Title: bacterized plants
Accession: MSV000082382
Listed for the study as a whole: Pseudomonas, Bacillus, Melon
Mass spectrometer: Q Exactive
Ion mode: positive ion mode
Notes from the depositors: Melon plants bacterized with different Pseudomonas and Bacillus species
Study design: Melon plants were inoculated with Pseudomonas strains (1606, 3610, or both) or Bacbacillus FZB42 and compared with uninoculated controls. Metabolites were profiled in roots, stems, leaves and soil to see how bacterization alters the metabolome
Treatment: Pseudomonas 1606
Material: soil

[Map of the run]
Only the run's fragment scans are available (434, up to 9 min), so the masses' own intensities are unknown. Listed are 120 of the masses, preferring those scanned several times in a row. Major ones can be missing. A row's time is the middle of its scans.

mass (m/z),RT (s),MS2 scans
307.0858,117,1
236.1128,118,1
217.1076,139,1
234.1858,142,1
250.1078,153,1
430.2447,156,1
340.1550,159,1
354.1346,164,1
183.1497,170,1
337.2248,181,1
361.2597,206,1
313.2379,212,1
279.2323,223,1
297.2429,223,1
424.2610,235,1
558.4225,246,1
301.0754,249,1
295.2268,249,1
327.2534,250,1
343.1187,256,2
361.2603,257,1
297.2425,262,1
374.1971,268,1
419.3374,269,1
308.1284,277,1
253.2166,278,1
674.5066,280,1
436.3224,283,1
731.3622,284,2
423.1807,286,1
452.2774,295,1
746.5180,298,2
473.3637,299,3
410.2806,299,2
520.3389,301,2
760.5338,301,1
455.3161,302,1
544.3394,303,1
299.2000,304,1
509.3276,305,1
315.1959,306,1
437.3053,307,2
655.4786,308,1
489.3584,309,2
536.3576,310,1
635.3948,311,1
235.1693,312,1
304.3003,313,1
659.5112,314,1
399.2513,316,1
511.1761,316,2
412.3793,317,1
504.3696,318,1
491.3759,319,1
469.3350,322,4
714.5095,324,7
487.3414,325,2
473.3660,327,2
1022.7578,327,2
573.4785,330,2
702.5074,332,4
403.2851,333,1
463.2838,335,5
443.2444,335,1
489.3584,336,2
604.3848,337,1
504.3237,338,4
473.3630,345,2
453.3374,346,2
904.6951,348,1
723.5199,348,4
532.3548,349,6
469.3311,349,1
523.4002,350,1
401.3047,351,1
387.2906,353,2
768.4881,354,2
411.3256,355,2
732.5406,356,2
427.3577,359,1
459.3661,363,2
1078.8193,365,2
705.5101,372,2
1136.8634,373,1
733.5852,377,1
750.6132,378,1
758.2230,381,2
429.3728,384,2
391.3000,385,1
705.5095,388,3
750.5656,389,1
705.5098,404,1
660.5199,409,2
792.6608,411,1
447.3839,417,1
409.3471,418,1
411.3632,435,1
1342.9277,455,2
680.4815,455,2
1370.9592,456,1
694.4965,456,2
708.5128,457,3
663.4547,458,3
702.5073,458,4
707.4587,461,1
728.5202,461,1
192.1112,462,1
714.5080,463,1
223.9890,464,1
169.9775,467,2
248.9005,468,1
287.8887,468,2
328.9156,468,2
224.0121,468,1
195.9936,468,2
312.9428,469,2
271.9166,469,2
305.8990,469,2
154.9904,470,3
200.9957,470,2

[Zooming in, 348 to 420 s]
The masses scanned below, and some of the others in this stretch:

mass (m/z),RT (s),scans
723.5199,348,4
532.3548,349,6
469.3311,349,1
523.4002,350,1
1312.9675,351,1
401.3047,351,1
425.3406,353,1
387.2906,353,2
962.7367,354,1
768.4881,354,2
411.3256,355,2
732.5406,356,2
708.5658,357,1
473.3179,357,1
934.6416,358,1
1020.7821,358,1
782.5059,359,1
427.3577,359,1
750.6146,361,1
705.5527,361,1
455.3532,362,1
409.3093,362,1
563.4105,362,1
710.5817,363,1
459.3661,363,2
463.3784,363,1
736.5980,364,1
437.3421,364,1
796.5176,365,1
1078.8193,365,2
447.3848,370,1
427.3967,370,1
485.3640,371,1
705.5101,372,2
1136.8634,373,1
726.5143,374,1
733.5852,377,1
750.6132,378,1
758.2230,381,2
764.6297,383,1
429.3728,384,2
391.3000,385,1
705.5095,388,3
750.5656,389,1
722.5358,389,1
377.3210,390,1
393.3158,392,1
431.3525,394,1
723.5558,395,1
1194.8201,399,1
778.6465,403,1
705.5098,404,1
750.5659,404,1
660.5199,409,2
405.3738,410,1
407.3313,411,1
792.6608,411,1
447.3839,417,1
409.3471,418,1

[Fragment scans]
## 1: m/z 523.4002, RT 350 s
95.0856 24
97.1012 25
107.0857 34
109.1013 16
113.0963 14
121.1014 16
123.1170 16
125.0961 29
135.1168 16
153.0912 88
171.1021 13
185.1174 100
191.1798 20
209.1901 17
Formula candidates: C31H55O6+, score 0.89. Top candidate: [M+H]+ of C31H54O6. If C31H55O6+: peaks explained: 209.1901 C14H25O+, 191.1798 C14H23+, 185.1174 C10H17O3+, 171.1021 C9H15O3+, 153.0912 C9H13O2+, 135.1168 C10H15+, 125.0961 C8H13O+, 123.1170 C9H15+, 113.0963 C7H13O+, 109.1013 C8H13+, 107.0857 C8H11+, 97.1012 C7H13+, 95.0856 C7H11+. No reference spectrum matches.

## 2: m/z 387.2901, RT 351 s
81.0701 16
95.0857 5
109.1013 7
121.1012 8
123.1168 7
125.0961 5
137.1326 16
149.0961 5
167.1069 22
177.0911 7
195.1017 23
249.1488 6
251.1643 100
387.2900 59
Ion formula C25H39O3+; adduct and structure open.
Peaks: 81.0701 C6H9+; 95.0857 C7H11+; 109.1013 C8H13+; 123.1168 C9H15+; 125.0961 C8H13O+; 137.1326 C10H17+; 149.0961 C10H13O+; 167.1069 C10H15O2+; 177.0911 C11H13O2+; 195.1017 C11H15O3+ loss of C14H24; 249.1488 C15H21O3+ loss of C10H18; 251.1643 C15H23O3+ loss of C10H16; 387.2900 precursor

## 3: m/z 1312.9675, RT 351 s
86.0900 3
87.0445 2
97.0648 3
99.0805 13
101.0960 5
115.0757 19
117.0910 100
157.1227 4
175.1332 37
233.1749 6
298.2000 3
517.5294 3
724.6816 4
[M+NH4]+ of C66H134O23; best candidate, uncertain: CC(O)COC(C)COC(C)COC(C)COC(C)COC(C)COC(C)COC(C)COC(C)COC(C)COC(C)COC(C)COC(C)COC(C)COC(C)COC(C)COC(C)COC(C)COC(C)COC(C)COC(C)COC(C)CO.
Peaks: 99.0805 C6H11O+; 101.0960 C6H13O+; 115.0757 C6H11O2+; 117.0910 C6H13O2+; 157.1227 C9H17O2+; 175.1332 C9H19O3+; 233.1749 C12H25O4+
Possible structures for C66H134O23 [M+NH4]+ (probability): CC(O)COC(C)COC(C)COC(C)COC(C)COC(C)COC(C)COC(C)COC(C)COC(C)COC(C)COC(C)COC(C)COC(C)COC(C)COC(C)COC(C)COC(C)COC(C)COC(C)COC(C)COC(C)CO (62%); something else (38%)

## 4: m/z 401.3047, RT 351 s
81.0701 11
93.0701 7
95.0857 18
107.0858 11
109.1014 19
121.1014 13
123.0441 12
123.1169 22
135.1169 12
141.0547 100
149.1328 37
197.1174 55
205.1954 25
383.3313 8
Likely formula C26H40O3 ([M+H]+, ion C26H41O3+).
Peaks: 81.0701 C6H9+; 93.0701 C7H9+; 95.0857 C7H11+; 107.0858 C8H11+; 109.1014 C8H13+; 123.0441 C7H7O2+; 123.1169 C9H15+; 135.1169 C10H15+; 141.0547 C7H9O3+; 149.1328 C11H17+; 197.1174 C11H17O3+; 205.1954 C15H25+ loss of C11H16O3

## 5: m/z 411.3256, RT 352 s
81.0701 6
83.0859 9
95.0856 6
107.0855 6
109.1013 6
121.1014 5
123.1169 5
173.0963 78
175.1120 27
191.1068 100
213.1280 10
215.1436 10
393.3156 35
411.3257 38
Ion formula C28H43O2+; adduct and structure open. Likely class: Steroids and steroid derivatives.
Peaks: 81.0701 C6H9+; 83.0859 C6H11+; 95.0856 C7H11+; 107.0855 C8H11+; 109.1013 C8H13+; 123.1169 C9H15+; 173.0963 C12H13O+; 175.1120 C12H15O+; 191.1068 C12H15O2+; 213.1280 C15H17O+ loss of C13H26O; 215.1436 C15H19O+ loss of C13H24O; 393.3156 C28H41O+ loss of H2O; 411.3257 precursor

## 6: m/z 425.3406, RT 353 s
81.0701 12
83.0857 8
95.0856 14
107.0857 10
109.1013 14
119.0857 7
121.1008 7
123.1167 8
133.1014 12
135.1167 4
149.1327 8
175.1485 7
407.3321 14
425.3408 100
Ion formula C29H45O2+; adduct and structure open.
Peaks: 81.0701 C6H9+; 83.0857 C6H11+; 95.0856 C7H11+; 107.0857 C8H11+; 109.1013 C8H13+; 119.0857 C9H11+; 123.1167 C9H15+; 133.1014 C10H13+; 135.1167 C10H15+; 149.1327 C11H17+; 175.1485 C13H19+; 407.3321 C29H43O+ loss of H2O; 425.3408 precursor

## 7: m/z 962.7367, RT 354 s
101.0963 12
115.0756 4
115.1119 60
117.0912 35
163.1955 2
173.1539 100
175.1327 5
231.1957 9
Ion formula probably C49H104NO16+.
Peaks: 101.0963 C6H13O+; 115.0756 C6H11O2+; 115.1119 C7H15O+; 117.0912 C6H13O2+; 173.1539 C10H21O2+; 175.1327 C9H19O3+; 231.1957 C13H27O3+
Possible structures for C49H100O16 [M+NH4]+ (probability): CCCCOCC(C)OCC(C)OCC(C)OCC(C)OCC(C)OCC(C)OCC(C)OCC(C)OCC(C)OCC(C)OCC(C)OCC(C)OCC(C)OCC(C)OCC(C)O (in silico) (13%); something else (87%)

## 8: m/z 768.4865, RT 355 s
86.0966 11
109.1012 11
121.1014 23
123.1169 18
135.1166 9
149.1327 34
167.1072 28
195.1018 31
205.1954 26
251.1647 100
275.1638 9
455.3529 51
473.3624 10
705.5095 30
Likely Monactin, CCC1CC2CCC(O2)C(C)C(=O)OC(C)CC2CCC(O2)C(C)C(=O)OC(C)CC2CCC(O2)C(C)C(=O)OC(C)CC2CCC(O2)C(C)C(=O)O1 (C41H66O12, [M+NH4]+). Likely class: Macrolides and analogues. A better scan would help confirm this.
Peaks: 109.1012 C8H13+; 123.1169 C9H15+; 135.1166 C10H15+; 149.1327 C11H17+; 167.1072 C10H15O2+; 195.1018 C11H15O3+; 205.1954 C15H25+; 251.1647 C15H23O3+; 275.1638 C17H23O3+; 455.3529 C30H47O3+; 473.3624 C30H49O4+
Possible structures for C41H66O12 [M+NH4]+ (probability): Monactin, CCC1CC2CCC(O2)C(C)C(=O)OC(C)CC2CCC(O2)C(C)C(=O)OC(C)CC2CCC(O2)C(C)C(=O)OC(C)CC2CCC(O2)C(C)C(=O)O1 (81%); something else (19%)

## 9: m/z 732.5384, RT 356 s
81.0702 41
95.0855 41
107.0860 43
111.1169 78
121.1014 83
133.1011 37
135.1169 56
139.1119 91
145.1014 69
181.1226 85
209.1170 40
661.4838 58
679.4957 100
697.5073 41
By mass alone: 145.1014 C11H13+, 135.1169 C10H15+, 133.1011 C10H13+, 111.1169 C8H15+, 107.0860 C8H11+, 95.0855 C7H11+, 81.0702 C6H9+. Formula candidates: C43H74NO8+, score 0.26; C50H70NO3+, score 0.13. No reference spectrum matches.

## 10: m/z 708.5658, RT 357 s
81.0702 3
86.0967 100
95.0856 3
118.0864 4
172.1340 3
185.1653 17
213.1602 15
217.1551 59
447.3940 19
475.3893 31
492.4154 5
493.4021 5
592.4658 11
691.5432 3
By mass alone: 86.0967 C5H12N+. Formula candidates: C44H74N3O4+, score 0.22. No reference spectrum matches.

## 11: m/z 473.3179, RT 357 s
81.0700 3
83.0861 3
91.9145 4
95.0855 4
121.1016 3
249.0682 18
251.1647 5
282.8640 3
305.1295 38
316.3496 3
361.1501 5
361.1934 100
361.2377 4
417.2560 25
Likely formula C29H45O3P ([M+H]+, ion C29H46O3P+). Likely class: Benzene and substituted derivatives.
Peaks: 249.0682 C13H14O3P+; 305.1295 C17H22O3P+ loss of C12H24; 361.1934 C21H30O3P+ loss of C8H16; 417.2560 C25H38O3P+ loss of C4H8
Possible structures for C29H45O3P [M+H]+ (probability): CC(C)(C)c1ccc(OP(C)(=O)Oc2ccc(C(C)(C)C)cc2C(C)(C)C)c(C(C)(C)C)c1 (25%); bis(2,4-ditert-butylphenyl) methyl phosphite, COP(Oc1ccc(C(C)(C)C)cc1C(C)(C)C)Oc1ccc(C(C)(C)C)cc1C(C)(C)C (14%); Cc1cc(C(C)(C)C)c(OP(O)Oc2ccc(C(C)(C)C)cc2C(C)(C)C)c(C(C)(C)C)c1 (11%); something else (50%)

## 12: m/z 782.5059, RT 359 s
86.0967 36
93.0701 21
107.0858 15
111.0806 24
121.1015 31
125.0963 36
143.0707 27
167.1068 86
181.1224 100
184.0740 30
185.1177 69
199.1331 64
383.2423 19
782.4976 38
Ion formula C42H72NO12+; adduct and structure open.
Peaks: 93.0701 C7H9+; 107.0858 C8H11+; 111.0806 C7H11O+; 125.0963 C8H13O+; 143.0707 C7H11O3+; 167.1068 C10H15O2+; 181.1224 C11H17O2+; 185.1177 C10H17O3+; 199.1331 C11H19O3+; 383.2423 C21H35O6+; 782.4976 precursor

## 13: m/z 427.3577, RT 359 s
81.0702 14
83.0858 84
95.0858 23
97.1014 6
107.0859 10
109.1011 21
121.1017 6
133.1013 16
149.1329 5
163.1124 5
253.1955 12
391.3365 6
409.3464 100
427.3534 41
Likely formula C29H46O2 ([M+H]+, ion C29H47O2+).
Peaks: 81.0702 C6H9+; 83.0858 C6H11+; 95.0858 C7H11+; 97.1014 C7H13+; 107.0859 C8H11+; 109.1011 C8H13+; 133.1013 C10H13+; 149.1329 C11H17+; 163.1124 C11H15O+; 253.1955 C19H25+ loss of C10H22O2; 391.3365 C29H43+ loss of 2 H2O; 409.3464 C29H45O+ loss of H2O; 427.3534 precursor
Possible structures for C29H46O2 [M+H]+ (probability): 7-Oxostigmasterol, CCC(C=CC(C)C1CCC2C3C(=O)C=C4CC(O)CCC4(C)C3CCC12C)C(C)C (16%); 6-Hydroxystigmasta-4,22-dien-3-one, CCC(C=CC(C)C1CCC2C3CC(O)C4=CC(=O)CCC4(C)C3CCC12C)C(C)C (13%); CCC(C=CC(C)C1CCC2C3CC(=O)C4CC5OC5CC4(C)C3CCC12C)C(C)C (10%); something else (61%)

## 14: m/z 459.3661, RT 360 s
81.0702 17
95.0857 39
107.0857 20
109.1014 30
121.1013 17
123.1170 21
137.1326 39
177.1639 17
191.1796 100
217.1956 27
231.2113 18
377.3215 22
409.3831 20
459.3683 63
Level 4: C30H50OS | [M+H]+.
Peaks: 81.0702 C6H9+; 95.0857 C7H11+; 107.0857 C8H11+; 109.1014 C8H13+; 123.1170 C9H15+; 137.1326 C10H17+; 177.1639 C13H21+; 191.1796 C14H23+; 217.1956 C16H25+; 231.2113 C17H27+; 377.3215 C28H41+; 409.3831 C30H49+ loss of H2OS; 459.3683 precursor

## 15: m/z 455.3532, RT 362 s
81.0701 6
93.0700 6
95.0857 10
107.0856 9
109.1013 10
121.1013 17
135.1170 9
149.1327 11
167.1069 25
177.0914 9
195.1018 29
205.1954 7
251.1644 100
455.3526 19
Ion formula C30H47O3+; adduct and structure open.
Peaks: 81.0701 C6H9+; 93.0700 C7H9+; 95.0857 C7H11+; 107.0856 C8H11+; 109.1013 C8H13+; 135.1170 C10H15+; 149.1327 C11H17+; 167.1069 C10H15O2+; 177.0914 C11H13O2+; 195.1018 C11H15O3+; 205.1954 C15H25+; 251.1644 C15H23O3+; 455.3526 precursor
Possible structures for C30H46O3 [M+H]+ (probability): CC1=CCCC2(CC(CC(C)C)C3=C(O2)C(C)(C)C(=O)C(C)(C)C3=O)C2CC(C)(C)C2CC1 (20%); C=C1CCCC2(C)OC3=C(C(=O)C(C)(C)C(=O)C3(C)C)C(CC(C)C)C2CC2C1CC2(C)C (16%); CC(C)CC1C2=C(OC3(C)C=C4C(C(C)C)CCC(C)C4CC13)C(C)(C)C(=O)C(C)(C)C2=O (12%); C=C1CCC2C(CC(C)C)C3=C(OC2(C)CCC2C1CC2(C)C)C(C)(C)C(=O)C(C)(C)C3=O (7%); something else (45%)

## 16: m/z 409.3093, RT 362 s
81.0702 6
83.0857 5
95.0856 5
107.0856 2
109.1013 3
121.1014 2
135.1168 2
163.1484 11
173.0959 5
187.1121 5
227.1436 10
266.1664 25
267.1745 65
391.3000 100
Level 4: C28H41O2+.
Peaks: 81.0702 C6H9+; 83.0857 C6H11+; 95.0856 C7H11+; 163.1484 C12H19+; 173.0959 C12H13O+; 187.1121 C13H15O+; 227.1436 C16H19O+ loss of C12H22O; 266.1664 C19H22O+•; 267.1745 C19H23O+ loss of C9H18O; 391.3000 C28H39O+ loss of H2O

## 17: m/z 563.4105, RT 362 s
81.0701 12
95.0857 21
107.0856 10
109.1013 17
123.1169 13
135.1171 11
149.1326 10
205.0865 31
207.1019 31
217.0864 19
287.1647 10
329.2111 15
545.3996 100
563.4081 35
Ion formula C37H55O4+; adduct and structure open.
Peaks: 81.0701 C6H9+; 95.0857 C7H11+; 107.0856 C8H11+; 109.1013 C8H13+; 123.1169 C9H15+; 135.1171 C10H15+; 149.1326 C11H17+; 205.0865 C12H13O3+; 207.1019 C12H15O3+; 217.0864 C13H13O3+; 287.1647 C18H23O3+; 329.2111 C21H29O3+; 545.3996 C37H53O3+ loss of H2O; 563.4081 precursor

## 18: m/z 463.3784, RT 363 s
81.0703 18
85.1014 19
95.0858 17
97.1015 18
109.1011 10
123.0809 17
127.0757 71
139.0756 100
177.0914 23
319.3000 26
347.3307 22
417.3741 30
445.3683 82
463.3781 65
Ion formula C29H51O4+; adduct and structure open.
Peaks: 81.0703 C6H9+; 85.1014 C6H13+; 95.0858 C7H11+; 97.1015 C7H13+; 109.1011 C8H13+; 123.0809 C8H11O+; 127.0757 C7H11O2+; 139.0756 C8H11O2+; 177.0914 C11H13O2+; 319.3000 C22H39O+ loss of C7H12O3; 347.3307 C24H43O+ loss of C5H8O3; 417.3741 C28H49O2+ loss of CH2O2; 445.3683 C29H49O3+ loss of H2O; 463.3781 precursor

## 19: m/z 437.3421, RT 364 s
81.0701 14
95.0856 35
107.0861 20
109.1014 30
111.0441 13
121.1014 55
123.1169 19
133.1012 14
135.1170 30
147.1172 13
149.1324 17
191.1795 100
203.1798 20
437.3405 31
Ion formula C30H45O2+; adduct and structure open.
Peaks: 81.0701 C6H9+; 95.0856 C7H11+; 107.0861 C8H11+; 109.1014 C8H13+; 111.0441 C6H7O2+; 123.1169 C9H15+; 133.1012 C10H13+; 135.1170 C10H15+; 147.1172 C11H15+; 149.1324 C11H17+; 191.1795 C14H23+; 203.1798 C15H23+; 437.3405 precursor

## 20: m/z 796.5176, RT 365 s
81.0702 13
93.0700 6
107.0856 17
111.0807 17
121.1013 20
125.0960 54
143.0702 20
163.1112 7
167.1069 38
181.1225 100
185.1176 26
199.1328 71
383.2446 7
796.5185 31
Level 2: Trinactin | C43H70O12 | [M+NH4]+ | CCC1CC2CCC(O2)C(C)C(=O)OC(CC)CC2CCC(O2)C(C)C(=O)OC(CC)CC2CCC(O2)C(C)C(=O)OC(C)CC2CCC(O2)C(C)C(=O)O1.
Peaks: 81.0702 C6H9+; 93.0700 C7H9+; 107.0856 C8H11+; 111.0807 C7H11O+; 125.0960 C8H13O+; 143.0702 C7H11O3+; 163.1112 C11H15O+; 167.1069 C10H15O2+; 181.1225 C11H17O2+; 185.1176 C10H17O3+; 199.1328 C11H19O3+; 383.2446 C21H35O6+; 796.5185 precursor

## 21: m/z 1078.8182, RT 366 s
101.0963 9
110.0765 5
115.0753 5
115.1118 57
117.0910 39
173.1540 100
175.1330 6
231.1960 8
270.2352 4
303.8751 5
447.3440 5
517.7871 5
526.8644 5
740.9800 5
By mass alone: 173.1540 C10H21O2+, 101.0963 C6H13O+. No formula scored well. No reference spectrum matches.

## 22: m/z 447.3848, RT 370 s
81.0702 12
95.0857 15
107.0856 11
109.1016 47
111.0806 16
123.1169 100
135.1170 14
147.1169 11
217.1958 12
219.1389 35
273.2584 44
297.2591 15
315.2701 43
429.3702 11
Ion formula C29H51O3+; adduct and structure open.
Peaks: 81.0702 C6H9+; 95.0857 C7H11+; 107.0856 C8H11+; 109.1016 C8H13+; 111.0806 C7H11O+; 123.1169 C9H15+; 135.1170 C10H15+; 147.1169 C11H15+; 217.1958 C16H25+; 219.1389 C14H19O2+; 273.2584 C20H33+ loss of C9H18O3; 315.2701 C22H35O+ loss of C7H16O2

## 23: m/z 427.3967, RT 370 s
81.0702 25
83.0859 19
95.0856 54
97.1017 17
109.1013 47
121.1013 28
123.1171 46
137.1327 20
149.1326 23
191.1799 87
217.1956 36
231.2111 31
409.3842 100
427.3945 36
Likely formula C30H50O ([M+H]+, ion C30H51O+).
Peaks: 81.0702 C6H9+; 83.0859 C6H11+; 95.0856 C7H11+; 97.1017 C7H13+; 109.1013 C8H13+; 123.1171 C9H15+; 137.1327 C10H17+; 149.1326 C11H17+; 191.1799 C14H23+; 217.1956 C16H25+; 231.2111 C17H27+ loss of C13H24O; 409.3842 C30H49+ loss of H2O; 427.3945 precursor

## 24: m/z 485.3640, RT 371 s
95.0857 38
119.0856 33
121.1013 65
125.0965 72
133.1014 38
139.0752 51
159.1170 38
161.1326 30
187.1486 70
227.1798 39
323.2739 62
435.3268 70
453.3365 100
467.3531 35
Ion formula C31H49O4+; adduct and structure open.
Peaks: 95.0857 C7H11+; 119.0856 C9H11+; 125.0965 C8H13O+; 133.1014 C10H13+; 139.0752 C8H11O2+; 159.1170 C12H15+; 161.1326 C12H17+; 187.1486 C14H19+; 227.1798 C17H23+; 323.2739 C24H35+ loss of C7H14O4; 435.3268 C30H43O2+; 453.3365 C30H45O3+ loss of CH4O; 467.3531 C31H47O3+ loss of H2O

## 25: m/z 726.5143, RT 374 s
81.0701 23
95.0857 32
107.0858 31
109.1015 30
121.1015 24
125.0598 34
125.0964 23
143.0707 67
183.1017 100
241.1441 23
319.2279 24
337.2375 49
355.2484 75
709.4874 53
Ion formula C40H72NO10+; adduct and structure open.
Peaks: 81.0701 C6H9+; 95.0857 C7H11+; 107.0858 C8H11+; 109.1015 C8H13+; 125.0598 C7H9O2+; 125.0964 C8H13O+; 143.0707 C7H11O3+; 183.1017 C10H15O3+; 241.1441 C13H21O4+; 319.2279 C20H31O3+; 337.2375 C20H33O4+; 355.2484 C20H35O5+; 709.4874 C40H69O10+ loss of NH3

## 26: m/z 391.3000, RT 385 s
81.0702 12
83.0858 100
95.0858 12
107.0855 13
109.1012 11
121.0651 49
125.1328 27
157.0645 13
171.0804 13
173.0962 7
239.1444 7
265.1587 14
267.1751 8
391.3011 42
Ion formula probably C28H39O+.
Peaks: 81.0702 C6H9+; 83.0858 C6H11+; 95.0858 C7H11+; 107.0855 C8H11+; 109.1012 C8H13+; 121.0651 C8H9O+; 125.1328 C9H17+; 157.0645 C11H9O+; 171.0804 C12H11O+; 173.0962 C12H13O+; 239.1444 C17H19O+ loss of C11H20; 265.1587 C19H21O+ loss of C9H18; 267.1751 C19H23O+ loss of C9H16; 391.3011 precursor

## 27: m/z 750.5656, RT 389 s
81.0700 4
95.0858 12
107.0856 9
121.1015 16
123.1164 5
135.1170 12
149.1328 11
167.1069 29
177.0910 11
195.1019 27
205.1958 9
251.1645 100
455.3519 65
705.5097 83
Ion formula probably C40H81NO9P+. Another ion of the same compound would help confirm this.
Peaks: 95.0858 C7H11+; 107.0856 C8H11+; 123.1164 C9H15+; 135.1170 C10H15+; 149.1328 C11H17+; 167.1069 C10H15O2+; 177.0910 C11H13O2+; 195.1019 C11H15O3+; 205.1958 C15H25+; 251.1645 C15H23O3+; 455.3519 C23H52O6P+; 705.5097 C38H74O9P+ loss of C2H7N

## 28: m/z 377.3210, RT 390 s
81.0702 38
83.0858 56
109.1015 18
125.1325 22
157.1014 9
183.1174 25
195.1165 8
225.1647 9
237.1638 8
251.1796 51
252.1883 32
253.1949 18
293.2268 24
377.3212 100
Ion formula C28H41+; adduct and structure open.
Peaks: 81.0702 C6H9+; 83.0858 C6H11+; 109.1015 C8H13+; 125.1325 C9H17+; 157.1014 C12H13+; 183.1174 C14H15+ loss of C14H26; 195.1165 C15H15+ loss of C13H26; 225.1647 C17H21+ loss of C11H20; 237.1638 C18H21+ loss of C10H20; 251.1796 C19H23+ loss of C9H18; 252.1883 C19H24+•; 253.1949 C19H25+ loss of C9H16; 293.2268 C22H29+ loss of C6H12; 377.3212 precursor
Possible structures (probability): CC(C)C(C)C=CC(C)C1CCC2C3=CC=C4C=CCCC4(C)C3=CCC21C as [M+H]+ (10%); 1alpha-hydroxyvitamin D2, C=C1C(=CC=C2CCCC3(C)C2CCC3C(C)C=CC(C)C(C)C)CC(O)CC1O as [M+H-2H2O]+ (3%); something else (87%)

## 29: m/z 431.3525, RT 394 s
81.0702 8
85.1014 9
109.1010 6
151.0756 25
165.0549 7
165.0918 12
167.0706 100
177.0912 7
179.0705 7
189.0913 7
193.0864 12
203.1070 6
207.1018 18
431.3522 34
Ion formula C28H47O3+; adduct and structure open.
Peaks: 81.0702 C6H9+; 85.1014 C6H13+; 109.1010 C8H13+; 151.0756 C9H11O2+; 165.0549 C9H9O3+; 165.0918 C10H13O2+; 167.0706 C9H11O3+; 177.0912 C11H13O2+; 179.0705 C10H11O3+; 189.0913 C12H13O2+; 193.0864 C11H13O3+; 203.1070 C13H15O2+; 207.1018 C12H15O3+; 431.3522 precursor

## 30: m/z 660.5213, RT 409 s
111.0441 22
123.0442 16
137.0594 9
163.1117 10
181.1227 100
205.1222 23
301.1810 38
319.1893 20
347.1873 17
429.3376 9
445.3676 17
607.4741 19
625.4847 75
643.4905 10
Likely formula C40H66O6 ([M+NH4]+, ion C40H70NO6+).
Peaks: 111.0441 C6H7O2+; 123.0442 C7H7O2+; 137.0594 C8H9O2+; 163.1117 C11H15O+; 181.1227 C11H17O2+; 205.1222 C13H17O2+; 301.1810 C19H25O3+; 319.1893 C19H27O4+; 347.1873 C20H27O5+; 429.3376 C28H45O3+; 445.3676 C29H49O3+; 607.4741 C40H63O4+ loss of 2 H2O + NH3; 625.4847 C40H65O5+ loss of H2O + NH3; 643.4905 C40H67O6+ loss of NH3
Possible structures for C40H66O6 [M+NH4]+ (probability): Cc1c(C)c2c(c(C)c1OCC(=O)CC(CCC(=O)C(C)C)C(=O)O)CCC(C)(CCCC(C)CCCC(C)CCCC(C)C)O2 (41%); something else (59%)

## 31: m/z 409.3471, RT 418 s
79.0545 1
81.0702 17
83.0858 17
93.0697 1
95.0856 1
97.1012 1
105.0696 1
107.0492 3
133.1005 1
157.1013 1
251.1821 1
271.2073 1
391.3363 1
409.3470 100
Ion formula C29H45O+; adduct and structure open.
Peaks: 79.0545 C6H7+; 81.0702 C6H9+; 83.0858 C6H11+; 93.0697 C7H9+; 95.0856 C7H11+; 97.1012 C7H13+; 105.0696 C8H9+; 107.0492 C7H7O+; 133.1005 C10H13+; 157.1013 C12H13+; 271.2073 C19H27O+ loss of C10H18; 391.3363 C29H43+ loss of H2O; 409.3470 precursor

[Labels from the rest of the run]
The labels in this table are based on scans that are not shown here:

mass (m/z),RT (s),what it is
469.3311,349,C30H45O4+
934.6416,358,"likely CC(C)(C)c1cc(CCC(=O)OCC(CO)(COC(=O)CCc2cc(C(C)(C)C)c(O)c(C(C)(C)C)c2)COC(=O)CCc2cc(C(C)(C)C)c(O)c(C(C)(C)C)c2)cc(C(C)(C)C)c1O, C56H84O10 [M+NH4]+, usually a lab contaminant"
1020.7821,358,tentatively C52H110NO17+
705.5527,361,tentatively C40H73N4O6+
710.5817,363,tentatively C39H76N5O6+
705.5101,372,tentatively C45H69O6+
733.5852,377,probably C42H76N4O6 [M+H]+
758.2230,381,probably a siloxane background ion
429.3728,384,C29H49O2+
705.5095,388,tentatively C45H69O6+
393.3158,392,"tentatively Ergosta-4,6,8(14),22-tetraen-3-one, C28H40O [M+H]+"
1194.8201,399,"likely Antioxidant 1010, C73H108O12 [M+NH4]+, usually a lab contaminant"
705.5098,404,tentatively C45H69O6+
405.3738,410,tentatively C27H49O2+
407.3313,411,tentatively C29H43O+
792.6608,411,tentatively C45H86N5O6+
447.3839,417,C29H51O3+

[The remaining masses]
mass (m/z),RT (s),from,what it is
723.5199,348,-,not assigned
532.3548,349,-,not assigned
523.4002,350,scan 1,not assigned
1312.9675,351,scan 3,"tentatively CC(O)COC(C)COC(C)COC(C)COC(C)COC(C)COC(C)COC(C)COC(C)COC(C)COC(C)COC(C)COC(C)COC(C)COC(C)COC(C)COC(C)COC(C)COC(C)COC(C)COC(C)COC(C)CO, C66H134O23 [M+NH4]+, usually a lab contaminant"
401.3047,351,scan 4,probably C26H40O3 [M+H]+
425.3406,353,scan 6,C29H45O2+
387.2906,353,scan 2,C25H39O3+
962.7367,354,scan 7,tentatively C49H104NO16+
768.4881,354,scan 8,"likely Monactin, C41H66O12 [M+NH4]+"
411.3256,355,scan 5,C28H43O2+
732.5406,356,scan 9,not assigned
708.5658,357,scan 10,not assigned
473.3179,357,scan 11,probably C29H45O3P [M+H]+
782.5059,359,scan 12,C42H72NO12+
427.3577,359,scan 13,probably C29H46O2 [M+H]+
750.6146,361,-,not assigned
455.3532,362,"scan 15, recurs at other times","C30H47O3+ (perhaps background, or a peak's tail)"
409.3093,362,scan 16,C28H41O2+
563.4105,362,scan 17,C37H55O4+
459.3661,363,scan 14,probably C30H50OS [M+H]+
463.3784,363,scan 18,C29H51O4+
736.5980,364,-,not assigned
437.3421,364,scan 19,C30H45O2+
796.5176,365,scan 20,"putatively Trinactin, C43H70O12 [M+NH4]+"
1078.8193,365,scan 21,not assigned
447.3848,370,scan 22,C29H51O3+
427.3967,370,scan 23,probably C30H50O [M+H]+
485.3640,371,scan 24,C31H49O4+
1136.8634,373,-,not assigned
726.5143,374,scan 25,C40H72NO10+
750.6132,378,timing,probably [M+NH4]+ of the molecule that gives 733.5852 (C42H76N4O6)
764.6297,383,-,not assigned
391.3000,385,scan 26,tentatively C28H39O+
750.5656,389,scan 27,tentatively C40H81NO9P+
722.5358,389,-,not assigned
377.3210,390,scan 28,C28H41+
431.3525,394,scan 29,C28H47O3+
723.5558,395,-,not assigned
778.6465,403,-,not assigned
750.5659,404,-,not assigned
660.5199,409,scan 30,probably C40H66O6 [M+NH4]+
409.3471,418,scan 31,C29H45O+

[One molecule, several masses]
- At 377 s, 2 masses probably come from one molecule, C42H76N4O6: 733.5852 [M+H]+ and 750.6132 [M+NH4]+.